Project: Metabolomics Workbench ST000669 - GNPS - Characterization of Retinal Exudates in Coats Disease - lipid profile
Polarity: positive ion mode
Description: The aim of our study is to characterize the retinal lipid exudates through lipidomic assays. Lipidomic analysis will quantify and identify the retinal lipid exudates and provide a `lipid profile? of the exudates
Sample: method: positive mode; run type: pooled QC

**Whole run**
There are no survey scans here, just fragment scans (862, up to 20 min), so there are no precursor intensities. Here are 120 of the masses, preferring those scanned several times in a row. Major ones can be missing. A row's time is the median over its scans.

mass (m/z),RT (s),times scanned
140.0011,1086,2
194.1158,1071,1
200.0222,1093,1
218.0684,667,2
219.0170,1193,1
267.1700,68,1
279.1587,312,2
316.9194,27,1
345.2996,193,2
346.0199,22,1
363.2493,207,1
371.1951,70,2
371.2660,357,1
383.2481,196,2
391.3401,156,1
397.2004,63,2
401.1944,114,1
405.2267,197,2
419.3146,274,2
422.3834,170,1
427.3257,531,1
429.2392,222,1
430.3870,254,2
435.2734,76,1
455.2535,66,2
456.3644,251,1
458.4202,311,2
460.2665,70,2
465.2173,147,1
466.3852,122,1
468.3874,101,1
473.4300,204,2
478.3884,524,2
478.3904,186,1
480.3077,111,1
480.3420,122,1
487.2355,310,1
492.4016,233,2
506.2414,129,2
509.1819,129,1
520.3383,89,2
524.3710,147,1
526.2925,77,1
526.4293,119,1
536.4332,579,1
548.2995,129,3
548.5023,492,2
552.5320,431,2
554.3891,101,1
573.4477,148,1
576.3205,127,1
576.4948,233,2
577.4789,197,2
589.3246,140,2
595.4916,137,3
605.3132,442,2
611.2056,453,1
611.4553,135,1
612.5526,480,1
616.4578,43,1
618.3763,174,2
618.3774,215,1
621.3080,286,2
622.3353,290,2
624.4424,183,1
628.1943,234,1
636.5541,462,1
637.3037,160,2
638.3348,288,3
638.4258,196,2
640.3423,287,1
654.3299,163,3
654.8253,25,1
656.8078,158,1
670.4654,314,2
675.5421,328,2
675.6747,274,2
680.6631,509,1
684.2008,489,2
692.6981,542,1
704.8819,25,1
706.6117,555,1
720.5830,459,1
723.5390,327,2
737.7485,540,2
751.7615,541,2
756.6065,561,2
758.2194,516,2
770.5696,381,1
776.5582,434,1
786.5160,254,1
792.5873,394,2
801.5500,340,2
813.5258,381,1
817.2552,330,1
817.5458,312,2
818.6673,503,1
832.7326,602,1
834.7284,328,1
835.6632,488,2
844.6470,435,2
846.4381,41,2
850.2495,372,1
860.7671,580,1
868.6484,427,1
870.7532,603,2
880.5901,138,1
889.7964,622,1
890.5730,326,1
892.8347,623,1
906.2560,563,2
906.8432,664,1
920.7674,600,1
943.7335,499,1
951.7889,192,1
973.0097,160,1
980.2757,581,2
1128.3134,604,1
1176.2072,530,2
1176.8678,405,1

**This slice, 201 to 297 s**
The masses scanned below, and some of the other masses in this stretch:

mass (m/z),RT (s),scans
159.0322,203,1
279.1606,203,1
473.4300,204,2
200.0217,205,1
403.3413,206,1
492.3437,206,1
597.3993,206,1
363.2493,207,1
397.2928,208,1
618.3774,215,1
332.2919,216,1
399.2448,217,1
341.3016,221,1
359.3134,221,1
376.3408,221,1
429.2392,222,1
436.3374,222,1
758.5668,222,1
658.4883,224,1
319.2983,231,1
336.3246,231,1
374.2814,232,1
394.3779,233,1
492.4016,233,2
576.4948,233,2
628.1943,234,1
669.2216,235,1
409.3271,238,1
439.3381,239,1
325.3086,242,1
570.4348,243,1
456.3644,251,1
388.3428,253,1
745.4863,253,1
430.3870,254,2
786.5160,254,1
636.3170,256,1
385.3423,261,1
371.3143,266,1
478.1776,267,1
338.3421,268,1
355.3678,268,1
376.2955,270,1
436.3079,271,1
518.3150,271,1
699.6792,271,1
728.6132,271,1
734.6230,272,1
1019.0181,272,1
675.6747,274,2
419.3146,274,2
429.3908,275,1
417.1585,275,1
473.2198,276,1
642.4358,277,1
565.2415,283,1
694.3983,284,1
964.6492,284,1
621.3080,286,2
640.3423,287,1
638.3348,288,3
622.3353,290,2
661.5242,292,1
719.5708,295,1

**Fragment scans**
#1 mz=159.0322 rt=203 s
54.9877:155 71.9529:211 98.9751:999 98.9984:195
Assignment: Reads as inorganic or metal-containing ion. Estimated probability 0.80.

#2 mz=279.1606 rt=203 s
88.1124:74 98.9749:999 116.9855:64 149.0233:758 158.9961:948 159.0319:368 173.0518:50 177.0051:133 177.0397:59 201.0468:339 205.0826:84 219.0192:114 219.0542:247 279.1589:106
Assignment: Likely calcium adduct ion: CaC13H28O2Na+. Estimated probability 0.75.

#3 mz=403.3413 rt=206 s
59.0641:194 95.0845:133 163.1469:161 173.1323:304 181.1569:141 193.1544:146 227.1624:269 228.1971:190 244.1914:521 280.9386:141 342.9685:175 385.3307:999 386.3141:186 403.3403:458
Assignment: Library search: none. Ranked ion formulas (unconfirmed): C24H43N4O+, score 0.53. If right, neutral C24H42N4O, [M+H]+. Under C24H43N4O+: assigned product ions: 386.3141 C24H40N3O+, 385.3307 C24H41N4+, 173.1323 C13H17+, 163.1469 C12H19+, 95.0845 C7H11+. Precursor loses NH3 to 386.3141, H2O to 385.3307.

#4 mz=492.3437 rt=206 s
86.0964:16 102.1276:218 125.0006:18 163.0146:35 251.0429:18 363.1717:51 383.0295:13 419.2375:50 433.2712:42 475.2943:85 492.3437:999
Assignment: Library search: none. No confident formula. Precursor loses C3H9N to 433.2712. Small ions: 102.1276 C6H16N+, 86.0964 C5H12N+.

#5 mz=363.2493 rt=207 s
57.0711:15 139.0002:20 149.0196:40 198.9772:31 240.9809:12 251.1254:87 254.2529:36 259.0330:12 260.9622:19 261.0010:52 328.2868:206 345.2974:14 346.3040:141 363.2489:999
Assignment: Ion formula C20H36NaO4+; adduct and structure open.

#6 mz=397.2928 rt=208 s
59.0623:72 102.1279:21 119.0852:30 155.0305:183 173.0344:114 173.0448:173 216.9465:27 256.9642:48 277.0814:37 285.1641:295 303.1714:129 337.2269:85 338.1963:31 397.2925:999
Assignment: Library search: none. No confident formula. Small ions: 119.0852 C9H11+, 102.1279 C6H16N+.

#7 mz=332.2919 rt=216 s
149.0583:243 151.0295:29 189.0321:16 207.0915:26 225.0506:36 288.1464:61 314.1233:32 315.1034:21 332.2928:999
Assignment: Ion formula probably C20H39NNaO+. This ion alone may not settle the call.

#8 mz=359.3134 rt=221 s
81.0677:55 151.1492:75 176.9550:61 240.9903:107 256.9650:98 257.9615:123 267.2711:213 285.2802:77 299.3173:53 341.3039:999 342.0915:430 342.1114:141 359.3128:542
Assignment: A weak lead: MG 18:0, C21H42O4, [M+H]+.

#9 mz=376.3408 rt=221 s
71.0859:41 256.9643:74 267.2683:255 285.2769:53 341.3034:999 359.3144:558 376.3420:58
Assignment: Appears at about the same time as scan 8, and the two masses fit one molecule, C21H42O4, as [M+H]+ there and [M+NH4]+ here. So this ion is probably C21H46NO4+.
Peaks:
- 376.3420 C21H46NO4+ (precursor)
- 359.3144 C21H43O4+ (loss of NH3)
- 341.3034 C21H41O3+ (loss of H2O + NH3)
- 285.2769 C18H37O2+ (loss of C3H9NO2)
- 267.2683 C18H35O+
- 71.0859 C5H11+

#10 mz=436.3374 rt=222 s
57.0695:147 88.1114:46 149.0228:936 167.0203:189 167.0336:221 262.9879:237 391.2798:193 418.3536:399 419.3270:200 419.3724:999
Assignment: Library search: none. No confident formula. Precursor loses C2H7N to 391.2798. Small ions: 57.0695 C4H9+.

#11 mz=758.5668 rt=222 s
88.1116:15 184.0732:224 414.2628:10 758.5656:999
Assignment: phosphatidylcholine; PC 34:2; C42H80NO8P; [M+H]+.
Peaks:
- 758.5656 C42H81NO8P+ (precursor)
- 184.0732 C5H15NO4P+
- 88.1116 C5H14N+

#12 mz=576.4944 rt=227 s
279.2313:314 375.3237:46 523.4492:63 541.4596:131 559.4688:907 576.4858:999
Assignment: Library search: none. No confident formula. Precursor loses NH3 to 559.4688, H2O + NH3 to 541.4596.

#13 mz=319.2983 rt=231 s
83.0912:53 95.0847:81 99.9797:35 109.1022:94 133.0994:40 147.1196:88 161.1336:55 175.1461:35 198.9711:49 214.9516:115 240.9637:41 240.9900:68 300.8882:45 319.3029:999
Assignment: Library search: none. No confident formula. Small ions: 109.1022 C8H13+.

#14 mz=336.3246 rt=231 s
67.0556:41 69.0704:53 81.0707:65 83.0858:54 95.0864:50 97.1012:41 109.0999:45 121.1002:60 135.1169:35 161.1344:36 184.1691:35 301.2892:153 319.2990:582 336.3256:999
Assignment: Ion formula C22H42NO+; adduct and structure open. Estimated probability 0.98.
Peaks:
- 336.3256 C22H42NO+ (precursor)
- 319.2990 C22H39O+ (loss of NH3)
- 301.2892 C22H37+ (loss of H2O + NH3)
- 184.1691 C11H22NO+
- 135.1169 C10H15+
- 121.1002 C9H13+
- 97.1012 C7H13+
- 95.0864 C7H11+
- 83.0858 C6H11+
- 81.0707 C6H9+
- 69.0704 C5H9+

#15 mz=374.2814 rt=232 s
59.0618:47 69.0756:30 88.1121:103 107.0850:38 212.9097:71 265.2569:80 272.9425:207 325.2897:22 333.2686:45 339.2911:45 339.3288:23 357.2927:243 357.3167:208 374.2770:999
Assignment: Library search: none. No confident formula. Small ions: 107.0850 C8H11+, 88.1121 C5H14N+.

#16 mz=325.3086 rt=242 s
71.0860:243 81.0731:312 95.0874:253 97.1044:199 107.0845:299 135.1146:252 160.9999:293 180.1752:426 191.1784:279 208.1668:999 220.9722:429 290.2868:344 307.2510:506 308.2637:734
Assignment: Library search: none. No confident formula. Small ions: 71.0860 C5H11+.

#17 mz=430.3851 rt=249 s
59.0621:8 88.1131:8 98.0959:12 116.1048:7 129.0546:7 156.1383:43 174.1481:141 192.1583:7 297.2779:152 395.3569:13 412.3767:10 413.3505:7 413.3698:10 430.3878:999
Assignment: Ion C25H52NO4+, likely [M+H]+ of C25H51NO4; structure open. Estimated probability 0.97. Likely class: Fatty Acyls.
Peaks:
- 430.3878 C25H52NO4+ (precursor)
- 412.3767 C25H50NO3+ (loss of H2O)
- 297.2779 C19H37O2+
- 192.1583 C9H22NO3+
- 174.1481 C9H20NO2+
- 156.1383 C9H18NO+
- 129.0546 C6H9O3+
- 98.0959 C6H12N+
Ranked candidates for C25H51NO4 [M+H]+:
- CCCCCCCCCCCCCCCC(=O)OC(C)CN(CC(C)O)CC(C)O (in silico) (0.17)
- other (0.83)

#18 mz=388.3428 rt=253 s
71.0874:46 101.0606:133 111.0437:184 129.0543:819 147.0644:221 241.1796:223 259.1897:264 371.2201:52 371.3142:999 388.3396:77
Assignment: [M+NH4]+ of C22H42O4, probably Di(2-ethylhexyl) adipate, CCCCC(CC)COC(=O)CCCCC(=O)OCC(CC)CCCC. Estimated probability 0.85. Likely class: Fatty Acyls.
Peaks:
- 388.3396 C22H46NO4+ (precursor)
- 371.3142 C22H43O4+ (loss of NH3)
- 259.1897 C14H27O4+ from *OC(=O)CCCCC(=O)OCC(CC)CCCC
- 147.0644 C6H11O4+
- 129.0543 C6H9O3+
- 111.0437 C6H7O2+
- 101.0606 C5H9O2+
Ranked candidates for C22H42O4 [M+NH4]+:
- Di(2-ethylhexyl) adipate, CCCCC(CC)COC(=O)CCCCC(=O)OCC(CC)CCCC (0.85)
- Dioctyl adipate, CCCCCCCCOC(=O)CCCCC(=O)OCCCCCCCC (0.07)
- other (0.08)

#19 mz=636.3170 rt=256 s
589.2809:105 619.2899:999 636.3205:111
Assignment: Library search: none. Ranked ion formulas (unconfirmed): C36H46NO9+, score 0.40. Precursor loses NH3 to 619.2899.

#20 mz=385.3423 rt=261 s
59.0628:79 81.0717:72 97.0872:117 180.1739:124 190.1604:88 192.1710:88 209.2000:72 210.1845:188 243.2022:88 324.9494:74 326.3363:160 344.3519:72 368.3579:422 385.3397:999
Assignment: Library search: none. No confident formula.

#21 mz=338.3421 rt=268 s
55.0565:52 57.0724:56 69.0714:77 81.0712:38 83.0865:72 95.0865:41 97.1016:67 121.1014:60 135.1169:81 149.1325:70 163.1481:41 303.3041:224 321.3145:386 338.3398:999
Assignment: Ion formula C22H44NO+; adduct and structure open. Estimated probability 1.00. Likely class: Fatty Acyls.
Peaks:
- 338.3398 C22H44NO+ (precursor)
- 321.3145 C22H41O+ (loss of NH3)
- 303.3041 C22H39+ (loss of H2O + NH3)
- 163.1481 C12H19+
- 149.1325 C11H17+
- 135.1169 C10H15+
- 121.1014 C9H13+
- 97.1016 C7H13+
- 95.0865 C7H11+
- 83.0865 C6H11+

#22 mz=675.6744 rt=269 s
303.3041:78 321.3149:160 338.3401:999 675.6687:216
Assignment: Ion formula C44H87N2O2+; adduct and structure open. Estimated probability 0.98. Likely class: Fatty Acyls.
Peaks:
- 675.6687 C44H87N2O2+ (precursor)
- 338.3401 C22H44NO+
- 321.3149 C22H41O+
- 303.3041 C22H39+

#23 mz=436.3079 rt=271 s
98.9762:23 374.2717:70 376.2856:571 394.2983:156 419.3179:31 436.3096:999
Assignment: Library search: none. Ranked ion formulas (unconfirmed): C22H46NO5S+, score 0.52. Under C22H46NO5S+: fragments: 394.2983 C20H44NO4S+, 376.2856 C20H42NO3S+, 374.2717 C20H40NO3S+. Precursor loses C2H2O to 394.2983, C2H4O2 to 376.2856.

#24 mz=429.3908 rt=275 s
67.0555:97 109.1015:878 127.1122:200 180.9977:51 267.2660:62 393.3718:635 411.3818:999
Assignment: Ion C26H53O4+, likely [M+H]+ of C26H52O4; structure open. Estimated probability 1.00. Likely class: Fatty Acyls.
Peaks:
- 411.3818 C26H51O3+ (loss of H2O)
- 393.3718 C26H49O2+ (loss of 2 H2O)
- 267.2660 C18H35O+
- 127.1122 C8H15O+
- 109.1015 C8H13+

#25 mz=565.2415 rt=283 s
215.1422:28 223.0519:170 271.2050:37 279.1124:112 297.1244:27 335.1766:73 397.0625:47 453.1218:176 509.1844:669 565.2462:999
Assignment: Ion formula probably C29H43O7P2+. Estimated probability 0.58.
Peaks:
- 565.2462 C29H43O7P2+ (precursor)
- 509.1844 C25H35O7P2+ (loss of C4H8)
- 453.1218 C21H27O7P2+
- 297.1244 C15H22O4P+
- 271.2050 C19H27O+
- 223.0519 C11H12O3P+
- 215.1422 C15H19O+

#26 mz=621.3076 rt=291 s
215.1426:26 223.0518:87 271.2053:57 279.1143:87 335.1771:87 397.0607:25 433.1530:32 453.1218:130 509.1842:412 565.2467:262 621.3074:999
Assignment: Ion C33H51O7P2+, likely [M+H]+ of C33H50O7P2; structure open. Estimated probability 0.95. Likely class: Benzene and substituted derivatives.
Peaks:
- 621.3074 C33H51O7P2+ (precursor)
- 565.2467 C29H43O7P2+ (loss of C4H8)
- 509.1842 C25H35O7P2+
- 453.1218 C21H27O7P2+
- 433.1530 C19H31O7P2+
- 397.0607 C17H19O7P2+
- 279.1143 C15H20O3P+
- 271.2053 C19H27O+
- 223.0518 C11H12O3P+
- 215.1426 C15H19O+

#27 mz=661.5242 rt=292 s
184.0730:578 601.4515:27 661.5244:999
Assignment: SM 31:1;O2, C36H73N2O6P, [M+H]+; sphingomyelin by its class-specific fragments.
Peaks:
- 661.5244 C36H74N2O6P+ (precursor)
- 184.0730 C5H15NO4P+

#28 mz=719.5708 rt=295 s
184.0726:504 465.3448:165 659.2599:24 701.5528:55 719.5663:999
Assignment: Ion C39H80N2O7P+, likely [M+H]+ of C39H79N2O7P; structure open. Estimated probability 0.92.
Peaks:
- 719.5663 C39H80N2O7P+ (precursor)
- 465.3448 C23H50N2O5P+
- 184.0726 C5H15NO4P+

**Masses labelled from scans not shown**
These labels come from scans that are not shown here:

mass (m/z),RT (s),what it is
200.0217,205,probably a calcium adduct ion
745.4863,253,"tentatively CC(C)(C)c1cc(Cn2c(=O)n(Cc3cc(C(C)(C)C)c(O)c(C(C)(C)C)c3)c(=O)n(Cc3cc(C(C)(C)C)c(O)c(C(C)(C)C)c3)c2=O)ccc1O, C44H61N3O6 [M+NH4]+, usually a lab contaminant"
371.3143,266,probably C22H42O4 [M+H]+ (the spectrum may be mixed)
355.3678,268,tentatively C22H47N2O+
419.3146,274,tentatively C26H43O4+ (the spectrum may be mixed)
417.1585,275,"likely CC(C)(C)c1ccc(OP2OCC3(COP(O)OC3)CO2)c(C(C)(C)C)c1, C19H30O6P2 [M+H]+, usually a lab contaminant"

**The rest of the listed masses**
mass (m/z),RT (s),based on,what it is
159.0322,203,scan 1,probably an inorganic or metal-containing ion
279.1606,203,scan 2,probably a calcium adduct ion
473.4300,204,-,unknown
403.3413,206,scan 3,unknown
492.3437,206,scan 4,unknown
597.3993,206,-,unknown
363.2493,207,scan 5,probably C20H36NaO4+
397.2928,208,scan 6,unknown
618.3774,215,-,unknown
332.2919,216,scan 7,tentatively C20H39NNaO+
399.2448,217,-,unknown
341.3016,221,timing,probably [M+H-H2O]+ of the molecule that gives 359.3134 (tentatively MG 18:0)
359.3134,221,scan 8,"tentatively MG 18:0, C21H42O4 [M+H]+"
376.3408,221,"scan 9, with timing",probably [M+NH4]+ of the molecule that gives 359.3134 (tentatively MG 18:0)
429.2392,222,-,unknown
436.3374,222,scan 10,unknown
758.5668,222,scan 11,"PC 34:2, C42H80NO8P [M+H]+"
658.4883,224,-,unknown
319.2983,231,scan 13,unknown
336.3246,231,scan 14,C22H42NO+
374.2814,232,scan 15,unknown
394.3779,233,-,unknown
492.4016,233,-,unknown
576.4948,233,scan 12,unknown
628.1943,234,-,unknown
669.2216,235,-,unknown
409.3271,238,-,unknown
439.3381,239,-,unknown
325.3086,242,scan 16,unknown
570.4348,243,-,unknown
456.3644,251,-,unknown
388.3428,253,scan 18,"likely Di(2-ethylhexyl) adipate, C22H42O4 [M+NH4]+, usually a lab contaminant"
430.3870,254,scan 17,probably C25H51NO4 [M+H]+
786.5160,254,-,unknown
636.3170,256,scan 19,unknown
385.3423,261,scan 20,unknown
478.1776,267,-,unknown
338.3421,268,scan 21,C22H44NO+
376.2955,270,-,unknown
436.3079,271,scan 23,unknown
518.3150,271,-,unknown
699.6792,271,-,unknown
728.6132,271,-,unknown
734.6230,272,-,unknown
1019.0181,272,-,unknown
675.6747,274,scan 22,C44H87N2O2+
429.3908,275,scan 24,probably C26H52O4 [M+H]+
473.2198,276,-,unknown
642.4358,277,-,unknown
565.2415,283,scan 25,tentatively C29H43O7P2+
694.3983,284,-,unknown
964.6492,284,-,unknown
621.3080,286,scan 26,probably C33H50O7P2 [M+H]+
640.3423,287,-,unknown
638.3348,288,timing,probably [M+NH4]+ of the molecule that gives 621.3080 (C33H50O7P2)
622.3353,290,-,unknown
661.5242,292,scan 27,"SM 31:1;O2, C36H73N2O6P [M+H]+"
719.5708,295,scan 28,probably C39H79N2O7P [M+H]+

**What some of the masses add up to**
- At 221 s, 3 masses probably come from one molecule, tentatively MG 18:0 (C21H42O4): 359.3134 [M+H]+, 376.3408 [M+NH4]+ and 341.3016 [M+H-H2O]+.
- At 286 s, 2 masses probably come from one molecule, C33H50O7P2: 621.3080 [M+H]+ and 638.3348 [M+NH4]+.